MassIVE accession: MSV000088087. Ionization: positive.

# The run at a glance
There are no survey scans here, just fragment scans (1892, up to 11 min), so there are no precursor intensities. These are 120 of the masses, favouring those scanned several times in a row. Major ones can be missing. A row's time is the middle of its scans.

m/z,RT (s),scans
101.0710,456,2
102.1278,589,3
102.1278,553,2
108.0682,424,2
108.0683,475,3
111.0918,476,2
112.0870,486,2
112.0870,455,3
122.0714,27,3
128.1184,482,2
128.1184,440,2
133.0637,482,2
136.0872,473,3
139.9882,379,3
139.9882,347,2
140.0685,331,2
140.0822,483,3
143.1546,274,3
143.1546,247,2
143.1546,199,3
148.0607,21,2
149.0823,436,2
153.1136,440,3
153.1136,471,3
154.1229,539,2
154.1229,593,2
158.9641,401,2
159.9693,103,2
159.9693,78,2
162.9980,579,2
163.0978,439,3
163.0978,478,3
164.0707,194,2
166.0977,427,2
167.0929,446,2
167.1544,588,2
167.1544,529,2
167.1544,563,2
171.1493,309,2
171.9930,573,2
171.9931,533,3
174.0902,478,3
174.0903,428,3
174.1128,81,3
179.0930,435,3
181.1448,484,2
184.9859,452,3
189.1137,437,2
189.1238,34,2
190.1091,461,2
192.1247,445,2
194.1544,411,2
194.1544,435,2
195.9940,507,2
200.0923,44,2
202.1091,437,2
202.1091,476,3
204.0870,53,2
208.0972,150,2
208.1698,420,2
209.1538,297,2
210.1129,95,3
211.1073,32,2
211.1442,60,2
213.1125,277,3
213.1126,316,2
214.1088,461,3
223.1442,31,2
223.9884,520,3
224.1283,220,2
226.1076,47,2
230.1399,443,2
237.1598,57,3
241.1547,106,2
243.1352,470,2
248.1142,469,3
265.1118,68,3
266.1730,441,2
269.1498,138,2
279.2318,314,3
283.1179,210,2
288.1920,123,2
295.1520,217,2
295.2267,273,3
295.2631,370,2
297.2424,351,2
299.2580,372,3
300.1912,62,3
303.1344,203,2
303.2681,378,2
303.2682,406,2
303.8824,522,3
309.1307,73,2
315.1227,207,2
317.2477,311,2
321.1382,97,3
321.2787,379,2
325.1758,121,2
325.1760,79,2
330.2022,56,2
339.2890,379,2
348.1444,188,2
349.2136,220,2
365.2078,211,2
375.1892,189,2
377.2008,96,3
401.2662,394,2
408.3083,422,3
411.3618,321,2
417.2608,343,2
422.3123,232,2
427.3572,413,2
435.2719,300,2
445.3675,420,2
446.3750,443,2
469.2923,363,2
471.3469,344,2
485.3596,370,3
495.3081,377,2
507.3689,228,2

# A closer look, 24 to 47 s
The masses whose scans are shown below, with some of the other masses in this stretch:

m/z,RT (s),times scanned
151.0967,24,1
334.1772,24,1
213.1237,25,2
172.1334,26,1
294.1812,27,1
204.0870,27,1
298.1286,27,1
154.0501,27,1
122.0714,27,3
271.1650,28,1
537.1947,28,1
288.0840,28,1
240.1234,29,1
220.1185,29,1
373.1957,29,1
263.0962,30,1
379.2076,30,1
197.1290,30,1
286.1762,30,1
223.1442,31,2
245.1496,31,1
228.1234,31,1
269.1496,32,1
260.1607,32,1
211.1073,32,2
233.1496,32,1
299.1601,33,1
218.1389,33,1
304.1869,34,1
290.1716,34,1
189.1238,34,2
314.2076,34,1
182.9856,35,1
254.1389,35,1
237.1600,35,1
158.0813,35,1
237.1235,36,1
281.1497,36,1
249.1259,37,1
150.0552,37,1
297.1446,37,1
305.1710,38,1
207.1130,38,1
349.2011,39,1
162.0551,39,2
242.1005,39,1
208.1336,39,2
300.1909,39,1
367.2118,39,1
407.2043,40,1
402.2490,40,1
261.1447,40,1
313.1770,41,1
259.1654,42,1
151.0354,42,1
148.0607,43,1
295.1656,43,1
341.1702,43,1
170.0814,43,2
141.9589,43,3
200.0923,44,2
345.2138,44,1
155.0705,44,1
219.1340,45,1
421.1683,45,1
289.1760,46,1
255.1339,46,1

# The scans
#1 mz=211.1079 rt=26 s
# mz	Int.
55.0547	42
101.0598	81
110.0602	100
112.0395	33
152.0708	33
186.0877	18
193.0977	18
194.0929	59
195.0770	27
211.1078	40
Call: Tentative composition C10H15N2O3+. (p = 0.59).
Peaks:
55.0547 C4H7+ (C6H8N2O3 lost)
101.0598 C5H9O2+ (C5H6N2O lost)
110.0602 C6H8NO+ (C4H7NO2 lost)
112.0395 C5H6NO2+ (C5H9NO lost)
152.0708 C8H10NO2+ (C2H5NO lost)
193.0977 C10H13N2O2+ (H2O lost)
195.0770 C9H11N2O3+ (CH4 lost)
211.1078 C10H15N2O3+ (precursor)

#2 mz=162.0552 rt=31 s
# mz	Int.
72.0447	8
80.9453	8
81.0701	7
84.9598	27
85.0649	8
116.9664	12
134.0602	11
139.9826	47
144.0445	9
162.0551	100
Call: Tentative composition C9H8NO2+.

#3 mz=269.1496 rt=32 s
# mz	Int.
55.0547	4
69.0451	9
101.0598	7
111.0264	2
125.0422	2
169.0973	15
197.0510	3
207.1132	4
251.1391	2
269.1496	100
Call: Tentative composition C13H21N2O4+. (p = 0.69).
Peaks:
55.0547 C4H7+
69.0451 C3H5N2+
101.0598 C5H9O2+ (C8H12N2O2 lost)
169.0973 C8H13N2O2+ (C5H8O2 lost)
207.1132 C11H15N2O2+ (C2H6O2 lost)
251.1391 C13H19N2O3+ (H2O lost)
269.1496 C13H21N2O4+ (precursor)
Candidates for C13H21N2O4 [M]+, with the chance of each:
17% O=C(O)CCCCn1cc[n+](CCCCC(=O)O)c1 (in silico)
83% other

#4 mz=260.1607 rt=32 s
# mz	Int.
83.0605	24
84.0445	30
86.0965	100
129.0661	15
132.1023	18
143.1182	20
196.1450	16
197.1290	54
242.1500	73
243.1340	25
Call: Ion C11H22N3O4+, likely [M+H]+ of C11H21N3O4; structure open. (p = 0.98). Likely class: Carboxylic acids and derivatives.
Peaks:
83.0605 C4H7N2+ (C7H15NO4 lost)
84.0445 C4H6NO+ (C7H16N2O3 lost)
86.0965 C5H12N+ (C6H10N2O4 lost)
129.0661 C5H9N2O2+ (C6H13NO2 lost)
132.1023 C6H14NO2+ (C5H8N2O2 lost)
143.1182 C7H15N2O+ (C4H7NO3 lost)
196.1450 C10H18N3O+ (CH2O2 + H2O lost)
197.1290 C10H17N2O2+ (CH5NO2 lost)
242.1500 C11H20N3O3+ (H2O lost)
243.1340 C11H19N2O4+ (NH3 lost)
Candidates for C11H21N3O4 [M+H]+, with the chance of each:
10% Gln-Ile, CCC(C)C(NC(=O)C(N)CCC(N)=O)C(=O)O
6% Gln-Leu, CC(C)CC(NC(=O)C(N)CCC(N)=O)C(=O)O
84% other

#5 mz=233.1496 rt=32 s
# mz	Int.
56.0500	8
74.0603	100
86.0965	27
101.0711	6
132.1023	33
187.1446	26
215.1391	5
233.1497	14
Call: Ion C10H21N2O4+, likely [M+H]+ of C10H20N2O4; structure open. (p = 0.99). Likely class: Carboxylic acids and derivatives.
Peaks:
56.0500 C3H6N+ (C7H15NO4 lost)
74.0603 C3H8NO+ (C7H13NO3 lost)
86.0965 C5H12N+ (C5H9NO4 lost)
101.0711 C4H9N2O+ (C6H12O3 lost)
132.1023 C6H14NO2+ (C4H7NO2 lost)
187.1446 C9H19N2O2+ (CH2O2 lost)
215.1391 C10H19N2O3+ (H2O lost)
233.1497 C10H21N2O4+ (precursor)

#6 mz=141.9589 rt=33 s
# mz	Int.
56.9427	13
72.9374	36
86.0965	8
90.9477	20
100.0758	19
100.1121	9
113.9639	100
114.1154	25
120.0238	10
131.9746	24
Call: Likely inorganic or metal-containing ion. (p = 0.80)

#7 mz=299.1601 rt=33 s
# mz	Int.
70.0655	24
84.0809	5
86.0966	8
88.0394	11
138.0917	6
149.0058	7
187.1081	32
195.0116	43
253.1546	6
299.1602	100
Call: Tentative composition C14H23N2O5+. The call may need more than this one scan. (p = 0.55).
Peaks:
70.0655 C4H8N+
84.0809 C5H10N+
86.0966 C5H12N+
88.0394 C3H6NO2+
138.0917 C8H12NO+ (C6H11NO4 lost)
187.1081 C8H15N2O3+ (C6H8O2 lost)
253.1546 C13H21N2O3+ (CH2O2 lost)
299.1602 C14H23N2O5+ (precursor)

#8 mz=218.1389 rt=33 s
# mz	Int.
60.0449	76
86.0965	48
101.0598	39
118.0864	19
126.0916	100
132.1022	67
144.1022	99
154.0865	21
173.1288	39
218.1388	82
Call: Composition C10H20NO4+; not identified further. (p = 1.00).
Peaks:
60.0449 C2H6NO+ (C8H14O3 lost)
86.0965 C5H12N+ (C5H8O4 lost)
101.0598 C5H9O2+ (C5H11NO2 lost)
118.0864 C5H12NO2+ (C5H8O2 lost)
126.0916 C7H12NO+ (C3H8O3 lost)
132.1022 C6H14NO2+ (C4H6O2 lost)
144.1022 C7H14NO2+ (C3H6O2 lost)
154.0865 C8H12NO2+
218.1388 C10H20NO4+ (precursor)

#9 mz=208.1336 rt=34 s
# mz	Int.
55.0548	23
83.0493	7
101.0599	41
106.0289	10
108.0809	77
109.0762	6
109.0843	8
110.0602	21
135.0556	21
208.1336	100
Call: Composition C12H18NO2+; not identified further. (p = 1.00).
Peaks:
55.0548 C4H7+ (C8H11NO2 lost)
83.0493 C5H7O+ (C7H11NO lost)
101.0599 C5H9O2+ (C7H9N lost)
106.0289 C6H4NO+ (C6H14O lost)
108.0809 C7H10N+ (C5H8O2 lost)
110.0602 C6H8NO+ (C6H10O lost)
208.1336 C12H18NO2+ (precursor)

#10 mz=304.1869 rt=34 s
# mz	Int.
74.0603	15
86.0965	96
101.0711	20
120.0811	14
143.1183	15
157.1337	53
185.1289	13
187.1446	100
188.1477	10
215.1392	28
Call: Ion C13H26N3O5+, likely [M+H]+ of C13H25N3O5; structure open. (p = 0.96). Likely class: Polypeptides.
Peaks:
74.0603 C3H8NO+
86.0965 C5H12N+
101.0711 C4H9N2O+
120.0811 C8H10N+
143.1183 C7H15N2O+ (C6H11NO4 lost)
157.1337 C8H17N2O+ (C5H9NO4 lost)
185.1289 C9H17N2O2+ (C4H9NO3 lost)
187.1446 C9H19N2O2+ (C4H7NO3 lost)
215.1392 C10H19N2O3+ (C3H7NO2 lost)
Candidates for C13H25N3O5 [M+H]+, with the chance of each:
11% Leu-Ala-Thr, CC(C)CC(N)C(=O)NC(C)C(=O)NC(C(=O)O)C(C)O
89% other

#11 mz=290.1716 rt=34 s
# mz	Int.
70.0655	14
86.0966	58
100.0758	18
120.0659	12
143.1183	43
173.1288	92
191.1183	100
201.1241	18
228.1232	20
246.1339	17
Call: Ion C12H24N3O5+, likely [M+H]+ of C12H23N3O5; structure open. (p = 0.97).
Peaks:
70.0655 C4H8N+
86.0966 C5H12N+
100.0758 C5H10NO+ (C7H14N2O4 lost)
120.0659 C4H10NO3+ (C8H14N2O2 lost)
143.1183 C7H15N2O+ (C5H9NO4 lost)
173.1288 C8H17N2O2+ (C4H7NO3 lost)
191.1183 C11H15N2O+
201.1241 C9H17N2O3+ (C3H7NO2 lost)
228.1232 C11H18NO4+ (CH6N2O lost)
246.1339 C11H20NO5+ (CH4N2 lost)

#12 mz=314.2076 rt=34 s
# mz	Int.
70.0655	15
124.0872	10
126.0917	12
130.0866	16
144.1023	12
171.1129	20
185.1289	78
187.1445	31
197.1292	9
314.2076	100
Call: Tentative composition C15H28N3O4+. This ion alone may not settle the call. (p = 0.75).
Peaks:
70.0655 C4H8N+
124.0872 C6H10N3+ (C9H18O4 lost)
126.0917 C7H12NO+ (C8H16N2O3 lost)
130.0866 C6H12NO2+ (C9H16N2O2 lost)
144.1023 C7H14NO2+ (C8H14N2O2 lost)
171.1129 C8H15N2O2+ (C7H13NO2 lost)
185.1289 C9H17N2O2+ (C6H11NO2 lost)
187.1445 C9H19N2O2+ (C6H9NO2 lost)
197.1292 C10H17N2O2+ (C5H11NO2 lost)
314.2076 C15H28N3O4+ (precursor)

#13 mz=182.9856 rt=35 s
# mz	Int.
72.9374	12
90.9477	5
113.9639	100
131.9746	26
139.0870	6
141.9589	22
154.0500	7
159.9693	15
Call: Likely inorganic or metal-containing ion. (p = 0.80)

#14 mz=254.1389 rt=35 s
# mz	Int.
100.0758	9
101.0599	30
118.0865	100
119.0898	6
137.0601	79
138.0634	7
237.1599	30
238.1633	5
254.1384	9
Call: Ion C13H20NO4+, likely [M+H]+ of C13H19NO4; structure open. (p = 0.88).
Peaks:
100.0758 C5H10NO+ (C8H10O3 lost)
101.0599 C5H9O2+ (C8H11NO2 lost)
118.0865 C5H12NO2+ (C8H8O2 lost)
137.0601 C8H9O2+ (C5H11NO2 lost)
254.1384 C13H20NO4+ (precursor)

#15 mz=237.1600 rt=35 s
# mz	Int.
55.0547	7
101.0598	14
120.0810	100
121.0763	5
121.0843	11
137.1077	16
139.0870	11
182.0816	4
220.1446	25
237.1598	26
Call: Ion C13H21N2O2+, likely [M+H]+ of C13H20N2O2; structure open. (p = 0.74).
Peaks:
55.0547 C4H7+ (C9H14N2O2 lost)
101.0598 C5H9O2+ (C8H12N2 lost)
120.0810 C8H10N+ (C5H11NO2 lost)
121.0763 C7H9N2+ (C6H12O2 lost)
137.1077 C8H13N2+ (C5H8O2 lost)
139.0870 C7H11N2O+ (C6H10O lost)
237.1598 C13H21N2O2+ (precursor)

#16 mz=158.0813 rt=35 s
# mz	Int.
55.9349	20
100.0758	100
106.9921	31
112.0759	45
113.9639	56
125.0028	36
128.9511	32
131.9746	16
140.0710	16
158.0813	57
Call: Ion C7H12NO3+, likely [M+H]+ of C7H11NO3; structure open.

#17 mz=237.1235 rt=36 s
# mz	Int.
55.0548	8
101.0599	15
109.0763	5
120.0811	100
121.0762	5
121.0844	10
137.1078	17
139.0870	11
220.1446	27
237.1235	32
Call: Ion C12H17N2O3+, likely [M+H]+ of C12H16N2O3; structure open. (p = 0.97).
Peaks:
55.0548 C4H7+ (C8H10N2O3 lost)
101.0599 C5H9O2+ (C7H8N2O lost)
109.0763 C6H9N2+ (C6H8O3 lost)
120.0811 C8H10N+ (C4H7NO3 lost)
121.0762 C7H9N2+ (C5H8O3 lost)
137.1078 C8H13N2+ (C4H4O3 lost)
139.0870 C7H11N2O+ (C5H6O2 lost)
237.1235 C12H17N2O3+ (precursor)

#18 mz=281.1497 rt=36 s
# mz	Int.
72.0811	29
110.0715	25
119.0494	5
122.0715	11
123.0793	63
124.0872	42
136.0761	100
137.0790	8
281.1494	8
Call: Composition C14H21N2O4+; not identified further. A better scan would help confirm this.

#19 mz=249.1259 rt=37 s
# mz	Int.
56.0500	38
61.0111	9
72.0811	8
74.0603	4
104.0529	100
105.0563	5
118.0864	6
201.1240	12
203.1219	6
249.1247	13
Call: Level 2: met-val | C10H20N2O3S | [M+H]+ | C(=O)(NC(C(=O)O)C(C)C)C(N)CCSC Regioisomers cannot be ruled out by MS2.
Peaks:
56.0500 C3H6N+ (C7H15NO3S lost)
61.0111 C2H5S+ (C8H16N2O3 lost)
72.0811 C4H10N+ valine immonium
74.0603 C3H8NO+ (C7H13NO2S lost)
104.0529 C4H10NS+ (C6H11NO3 lost)
118.0864 C5H12NO2+ (C5H9NOS lost)
201.1240 C9H17N2O3+ (CH4S lost)
203.1219 C9H19N2OS+ (CH2O2 lost)
249.1247 C10H21N2O3S+ (precursor)

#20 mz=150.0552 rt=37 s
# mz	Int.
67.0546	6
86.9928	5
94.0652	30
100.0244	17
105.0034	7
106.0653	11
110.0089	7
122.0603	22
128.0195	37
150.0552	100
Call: Composition C8H8NO2+; not identified further.

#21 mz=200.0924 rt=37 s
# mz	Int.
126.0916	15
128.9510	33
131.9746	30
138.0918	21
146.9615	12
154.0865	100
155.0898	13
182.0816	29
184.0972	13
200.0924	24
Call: Tentative composition C9H14NO4+. (p = 0.88). Likely class: Carboxylic acids and derivatives.
Peaks:
126.0916 C7H12NO+ (C2H2O3 lost)
138.0918 C8H12NO+ (CH2O3 lost)
154.0865 C8H12NO2+ (CH2O2 lost)
182.0816 C9H12NO3+ (H2O lost)
200.0924 C9H14NO4+ (precursor)

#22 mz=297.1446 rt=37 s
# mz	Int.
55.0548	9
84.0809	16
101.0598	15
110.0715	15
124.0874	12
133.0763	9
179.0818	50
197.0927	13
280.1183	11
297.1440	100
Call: Ion C14H21N2O5+, likely [M+H]+ of C14H20N2O5; structure open. (p = 0.79).
Peaks:
55.0548 C4H7+
84.0809 C5H10N+
101.0598 C5H9O2+ (C9H12N2O3 lost)
133.0763 C8H9N2+ (C6H12O5 lost)
179.0818 C9H11N2O2+ (C5H10O3 lost)
197.0927 C9H13N2O3+ (C5H8O2 lost)
280.1183 C14H18NO5+ (NH3 lost)
297.1440 C14H21N2O5+ (precursor)
Candidates for C14H20N2O5 [M+H]+, with the chance of each:
10% CC(C)(C)OC(=O)N1CCCCC1c1ocnc1C(=O)O
90% other

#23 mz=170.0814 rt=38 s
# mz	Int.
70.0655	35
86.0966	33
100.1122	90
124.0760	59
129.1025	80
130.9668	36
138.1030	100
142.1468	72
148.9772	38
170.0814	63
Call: Composition C8H12NO3+; not identified further. Much of the strong signal is not assigned to this ion.

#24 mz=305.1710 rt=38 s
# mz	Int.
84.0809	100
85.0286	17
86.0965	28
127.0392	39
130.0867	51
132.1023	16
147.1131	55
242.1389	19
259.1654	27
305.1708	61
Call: Ion C13H25N2O6+, likely [M+H]+ of C13H24N2O6; structure open. (p = 0.84).
Peaks:
84.0809 C5H10N+
85.0286 C4H5O2+
86.0965 C5H12N+
127.0392 C6H7O3+ (C7H18N2O3 lost)
130.0867 C6H12NO2+ (C7H13NO4 lost)
132.1023 C6H14NO2+ (C7H11NO4 lost)
147.1131 C6H15N2O2+ (C7H10O4 lost)
242.1389 C12H20NO4+ (CH5NO2 lost)
259.1654 C12H23N2O4+ (CH2O2 lost)
305.1708 C13H25N2O6+ (precursor)

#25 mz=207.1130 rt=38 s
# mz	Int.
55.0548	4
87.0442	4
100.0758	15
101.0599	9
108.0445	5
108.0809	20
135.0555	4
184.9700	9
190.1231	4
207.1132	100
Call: Ion C11H15N2O2+, likely [M+H]+ of C11H14N2O2; structure open. (p = 0.72).
Peaks:
55.0548 C4H7+ (C7H8N2O2 lost)
87.0442 C4H7O2+ (C7H8N2 lost)
100.0758 C5H10NO+ (C6H5NO lost)
101.0599 C5H9O2+ (C6H6N2 lost)
108.0445 C6H6NO+ (C5H9NO lost)
108.0809 C7H10N+ (C4H5NO2 lost)
135.0555 C7H7N2O+ (C4H8O lost)
207.1132 C11H15N2O2+ (precursor)

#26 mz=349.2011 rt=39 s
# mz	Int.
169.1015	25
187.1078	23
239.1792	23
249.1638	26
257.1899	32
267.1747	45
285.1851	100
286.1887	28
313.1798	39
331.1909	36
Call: Formula only (level 4): ion C20H29O5+; adduct uncertain.
Peaks:
169.1015 C13H13+ (C7H16O5 lost)
239.1792 C18H23+ (C2H6O5 lost)
249.1638 C19H21+
257.1899 C18H25O+ (C2H4O4 lost)
267.1747 C19H23O+
285.1851 C19H25O2+ (CH2O2 + H2O lost)
313.1798 C20H25O3+ (2 H2O lost)
331.1909 C20H27O4+ (H2O lost)

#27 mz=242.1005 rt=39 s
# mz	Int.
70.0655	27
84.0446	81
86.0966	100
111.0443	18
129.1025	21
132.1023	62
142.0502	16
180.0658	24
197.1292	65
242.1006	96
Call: Ion C9H17NNaO5+, likely [M+Na]+ of C9H17NO5; structure open. (p = 0.71).
Peaks:
70.0655 C4H8N+ (C5H9NaO5 lost)
84.0446 C4H6NO+ (C5H11NaO4 lost)
86.0966 C5H12N+ (C4H5NaO5 lost)
111.0443 C6H7O2+
132.1023 C6H14NO2+ (C3H3NaO3 lost)
142.0502 C6H8NO3+
242.1006 C9H17NNaO5+ (precursor)
Candidates for C9H17NO5 [M+Na]+, with the chance of each:
27% pantothenic acid, CC(C)(CO)C(O)C(=O)NCCC(=O)O
73% other

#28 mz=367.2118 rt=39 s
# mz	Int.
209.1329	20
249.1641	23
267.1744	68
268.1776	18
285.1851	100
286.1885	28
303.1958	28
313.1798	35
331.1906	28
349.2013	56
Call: Level 4: C20H31O6+.
Peaks:
249.1641 C19H21+
267.1744 C19H23O+
285.1851 C19H25O2+
303.1958 C19H27O3+ (CH2O2 + H2O lost)
313.1798 C20H25O3+ (3 H2O lost)
331.1906 C20H27O4+ (2 H2O lost)
349.2013 C20H29O5+ (H2O lost)

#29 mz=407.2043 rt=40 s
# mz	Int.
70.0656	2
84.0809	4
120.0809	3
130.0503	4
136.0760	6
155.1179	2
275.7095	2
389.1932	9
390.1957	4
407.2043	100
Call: Mass differences fit H2O to 389.1932. Fragments with one fitting formula: 155.1179 C8H15N2O+, 136.0760 C8H10NO+, 130.0503 C5H8NO3+, 120.0809 C8H10N+, 84.0809 C5H10N+, 70.0656 C4H8N+. Often a marker: 136.0760 (tyrosine immonium), 120.0809 (phenylalanine immonium), 84.0809 (lysine or pipecolate immonium); isomers are possible. Formula candidates: C18H27N6O5+ 0.28. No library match.

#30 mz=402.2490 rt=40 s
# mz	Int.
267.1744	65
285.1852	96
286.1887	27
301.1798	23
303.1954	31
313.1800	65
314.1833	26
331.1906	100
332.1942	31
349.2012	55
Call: Ion C20H36NO7+, likely [M+NH4]+ of C20H32O7; structure open. (p = 0.98).
Peaks:
267.1744 C19H23O+
285.1852 C19H25O2+
301.1798 C19H25O3+
303.1954 C19H27O3+
313.1800 C20H25O3+
331.1906 C20H27O4+
349.2012 C20H29O5+ (2 H2O + NH3 lost)
Candidates for C20H32O7 [M+NH4]+, with the chance of each:
15% CC1(C(=O)O)CCCC2(C)C1C(O)C(O)C13CC(CO)C(O)(C1)C(O)CC23
85% other

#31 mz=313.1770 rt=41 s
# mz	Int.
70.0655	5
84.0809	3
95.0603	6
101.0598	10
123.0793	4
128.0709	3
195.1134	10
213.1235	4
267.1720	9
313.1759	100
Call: Tentative composition C15H25N2O5+. A better scan would help confirm this. (p = 0.73).
Peaks:
70.0655 C4H8N+
84.0809 C5H10N+
95.0603 C5H7N2+
101.0598 C5H9O2+
128.0709 C6H10NO2+ (C9H15NO3 lost)
195.1134 C10H15N2O2+ (C5H10O3 lost)
213.1235 C10H17N2O3+ (C5H8O2 lost)
313.1759 C15H25N2O5+ (precursor)

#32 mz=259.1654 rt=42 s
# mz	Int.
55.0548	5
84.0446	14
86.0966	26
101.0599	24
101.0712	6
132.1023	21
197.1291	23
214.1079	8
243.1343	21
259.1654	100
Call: Composition C12H23N2O4+; not identified further. (p = 0.93). Likely class: Carboxylic acids and derivatives.
Peaks:
55.0548 C4H7+
84.0446 C4H6NO+ (C8H17NO3 lost)
86.0966 C5H12N+ (C7H11NO4 lost)
101.0599 C5H9O2+ (C7H14N2O2 lost)
101.0712 C4H9N2O+ (C8H14O3 lost)
132.1023 C6H14NO2+ (C6H9NO2 lost)
197.1291 C10H17N2O2+ (C2H6O2 lost)
214.1079 C10H16NO4+ (C2H7N lost)
243.1343 C11H19N2O4+ (CH4 lost)
259.1654 C12H23N2O4+ (precursor)

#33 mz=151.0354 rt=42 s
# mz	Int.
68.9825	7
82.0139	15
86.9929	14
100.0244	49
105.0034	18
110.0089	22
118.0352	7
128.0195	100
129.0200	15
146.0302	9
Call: Reads as magnesium adduct ion (MgC5H7N2O2+). (p = 0.79)

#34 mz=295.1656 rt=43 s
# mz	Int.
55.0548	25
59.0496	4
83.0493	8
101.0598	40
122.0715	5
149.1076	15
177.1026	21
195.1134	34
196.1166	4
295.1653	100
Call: Composition C15H23N2O4+; not identified further. (p = 0.95).
Peaks:
55.0548 C4H7+
59.0496 C3H7O+
83.0493 C5H7O+
101.0598 C5H9O2+ (C10H14N2O2 lost)
149.1076 C9H13N2+ (C6H10O4 lost)
177.1026 C10H13N2O+ (C5H10O3 lost)
195.1134 C10H15N2O2+ (C5H8O2 lost)
295.1653 C15H23N2O4+ (precursor)

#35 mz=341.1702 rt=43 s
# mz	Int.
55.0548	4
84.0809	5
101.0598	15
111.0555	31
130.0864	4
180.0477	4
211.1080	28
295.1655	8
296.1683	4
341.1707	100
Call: Mass differences fit CH2O2 to 295.1655. Formula candidates: C16H25N2O6+ 0.76. Top candidate: [M+H]+ of C16H24N2O6. Assuming C16H25N2O6+: fragment formulas: 295.1655 C15H23N2O4+, 211.1080 C10H15N2O3+, 130.0864 C6H12NO2+, 111.0555 C5H7N2O+, 101.0598 C5H9O2+, 84.0809 C5H10N+, 55.0548 C4H7+. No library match.

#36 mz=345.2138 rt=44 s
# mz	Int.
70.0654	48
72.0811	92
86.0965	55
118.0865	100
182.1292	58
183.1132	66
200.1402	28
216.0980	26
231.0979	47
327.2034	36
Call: [M+H]+ of C15H28N4O5; a weak lead is Gln-Val-Val, CC(C)C(NC(=O)C(NC(=O)C(N)CCC(N)=O)C(C)C)C(=O)O or something close to it. (p = 0.51).
Peaks:
70.0654 C4H8N+
72.0811 C4H10N+
86.0965 C5H12N+
118.0865 C5H12NO2+
182.1292 C9H16N3O+ (C6H13NO4 lost)
183.1132 C9H15N2O2+ (C6H14N2O3 lost)
200.1402 C9H18N3O2+ (C6H11NO3 lost)
216.0980 C8H14N3O4+ (C7H15NO lost)
231.0979 C9H15N2O5+ (C6H14N2 lost)
327.2034 C15H27N4O4+ (H2O lost)
Candidates for C15H28N4O5 [M+H]+, with the chance of each:
39% Gln-Val-Val, CC(C)C(NC(=O)C(NC(=O)C(N)CCC(N)=O)C(C)C)C(=O)O
61% other

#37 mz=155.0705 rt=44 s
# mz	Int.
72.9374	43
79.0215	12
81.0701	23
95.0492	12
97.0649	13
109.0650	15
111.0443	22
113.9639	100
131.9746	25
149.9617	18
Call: Tentative composition C8H11O3+. Much of the strong signal is not assigned to this ion.

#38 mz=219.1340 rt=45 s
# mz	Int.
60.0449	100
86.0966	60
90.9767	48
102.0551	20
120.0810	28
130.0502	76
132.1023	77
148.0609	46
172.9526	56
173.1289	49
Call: Ion C9H19N2O4+, likely [M+H]+ of C9H18N2O4; structure open. (p = 0.95). Likely class: Carboxylic acids and derivatives.
Peaks:
60.0449 C2H6NO+ (C7H13NO3 lost)
86.0966 C5H12N+ (C4H7NO4 lost)
102.0551 C4H8NO2+ (C5H11NO2 lost)
120.0810 C8H10N+
130.0502 C5H8NO3+ (C4H11NO lost)
132.1023 C6H14NO2+ (C3H5NO2 lost)
148.0609 C5H10NO4+ (C4H9N lost)
173.1289 C8H17N2O2+ (CH2O2 lost)
Candidates for C9H18N2O4 [M+H]+, with the chance of each:
5% Ser-Ile, CCC(C)C(NC(=O)C(N)CO)C(=O)O
5% Serylleucine, CC(C)CC(NC(=O)C(N)CO)C(=O)O
90% other

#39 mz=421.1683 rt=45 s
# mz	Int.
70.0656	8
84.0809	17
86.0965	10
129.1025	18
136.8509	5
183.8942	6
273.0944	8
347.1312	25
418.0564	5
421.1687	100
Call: Fragments with one fitting formula: 129.1025 C6H13N2O+, 86.0965 C5H12N+, 84.0809 C5H10N+, 70.0656 C4H8N+. Often a marker: 86.0965 (leucine or isoleucine immonium), 84.0809 (lysine or pipecolate immonium), 70.0656 (proline immonium); isomers are possible. No confident formula. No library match.

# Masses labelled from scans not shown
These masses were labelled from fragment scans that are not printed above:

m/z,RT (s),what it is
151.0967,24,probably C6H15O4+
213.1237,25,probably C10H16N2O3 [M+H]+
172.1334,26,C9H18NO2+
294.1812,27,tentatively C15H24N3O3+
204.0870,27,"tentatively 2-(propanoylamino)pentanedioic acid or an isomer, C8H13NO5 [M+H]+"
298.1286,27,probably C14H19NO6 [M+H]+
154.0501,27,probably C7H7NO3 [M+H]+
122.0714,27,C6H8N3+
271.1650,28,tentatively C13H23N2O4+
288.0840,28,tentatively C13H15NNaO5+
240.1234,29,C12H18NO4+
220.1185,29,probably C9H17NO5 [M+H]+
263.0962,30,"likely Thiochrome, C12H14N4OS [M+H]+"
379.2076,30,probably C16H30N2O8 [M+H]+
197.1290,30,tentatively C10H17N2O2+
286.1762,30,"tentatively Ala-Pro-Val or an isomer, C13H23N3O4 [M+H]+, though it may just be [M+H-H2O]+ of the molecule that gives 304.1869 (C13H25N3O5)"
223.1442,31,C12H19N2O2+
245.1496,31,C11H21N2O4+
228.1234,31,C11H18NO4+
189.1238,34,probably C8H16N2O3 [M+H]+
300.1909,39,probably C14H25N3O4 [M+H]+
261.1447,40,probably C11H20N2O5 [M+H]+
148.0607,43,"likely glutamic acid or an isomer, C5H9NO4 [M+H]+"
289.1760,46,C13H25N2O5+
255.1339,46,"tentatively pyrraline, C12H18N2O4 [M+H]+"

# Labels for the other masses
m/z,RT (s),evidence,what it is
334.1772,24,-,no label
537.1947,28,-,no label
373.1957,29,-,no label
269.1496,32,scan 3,tentatively C13H21N2O4+
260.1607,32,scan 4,probably C11H21N3O4 [M+H]+
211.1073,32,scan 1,tentatively C10H15N2O3+
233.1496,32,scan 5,probably C10H20N2O4 [M+H]+
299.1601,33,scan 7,tentatively C14H23N2O5+
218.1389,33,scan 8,C10H20NO4+
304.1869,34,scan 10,probably C13H25N3O5 [M+H]+
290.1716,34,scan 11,probably C12H23N3O5 [M+H]+
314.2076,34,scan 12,tentatively C15H28N3O4+
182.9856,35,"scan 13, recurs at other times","probably an inorganic or metal-containing ion (perhaps background, or a peak's tail)"
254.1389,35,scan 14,probably C13H19NO4 [M+H]+
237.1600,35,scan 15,probably C13H20N2O2 [M+H]+
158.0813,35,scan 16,probably C7H11NO3 [M+H]+
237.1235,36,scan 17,probably C12H16N2O3 [M+H]+
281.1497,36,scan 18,probably C14H21N2O4+
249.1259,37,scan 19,"putatively met-val, C10H20N2O3S [M+H]+"
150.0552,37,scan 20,probably C8H8NO2+
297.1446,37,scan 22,probably C14H20N2O5 [M+H]+
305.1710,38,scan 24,probably C13H24N2O6 [M+H]+
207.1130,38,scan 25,probably C11H14N2O2 [M+H]+
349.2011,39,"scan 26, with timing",probably [M+H-2H2O]+ of the molecule that gives 402.2490 (C20H32O7)
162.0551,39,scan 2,tentatively C9H8NO2+
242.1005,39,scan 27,probably C9H17NO5 [M+Na]+
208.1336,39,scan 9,C12H18NO2+
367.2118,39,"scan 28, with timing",probably [M+H-H2O]+ of the molecule that gives 402.2490 (C20H32O7)
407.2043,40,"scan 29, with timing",probably [M+Na]+ of the molecule that gives 402.2490 (C20H32O7)
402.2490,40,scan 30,probably C20H32O7 [M+NH4]+
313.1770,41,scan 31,tentatively C15H25N2O5+
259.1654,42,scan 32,C12H23N2O4+
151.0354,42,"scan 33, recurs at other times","probably a magnesium adduct ion (perhaps background, or a peak's tail)"
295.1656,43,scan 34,C15H23N2O4+
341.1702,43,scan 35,no label
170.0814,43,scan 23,probably C8H12NO3+ (the spectrum may be mixed)
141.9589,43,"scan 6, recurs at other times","probably an inorganic or metal-containing ion (perhaps background, or a peak's tail)"
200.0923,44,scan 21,tentatively C9H14NO4+
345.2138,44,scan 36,"tentatively Gln-Val-Val or an isomer, C15H28N4O5 [M+H]+"
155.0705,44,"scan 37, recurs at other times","tentatively C8H11O3+ (the spectrum may be mixed) (perhaps background, or a peak's tail)"
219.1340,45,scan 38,probably C9H18N2O4 [M+H]+
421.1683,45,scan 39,no label

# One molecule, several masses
- At 40 s, 4 masses probably come from one molecule, C20H32O7: 402.2490 [M+NH4]+, 407.2043 [M+Na]+, 367.2118 [M+H-H2O]+ and 349.2011 [M+H-2H2O]+.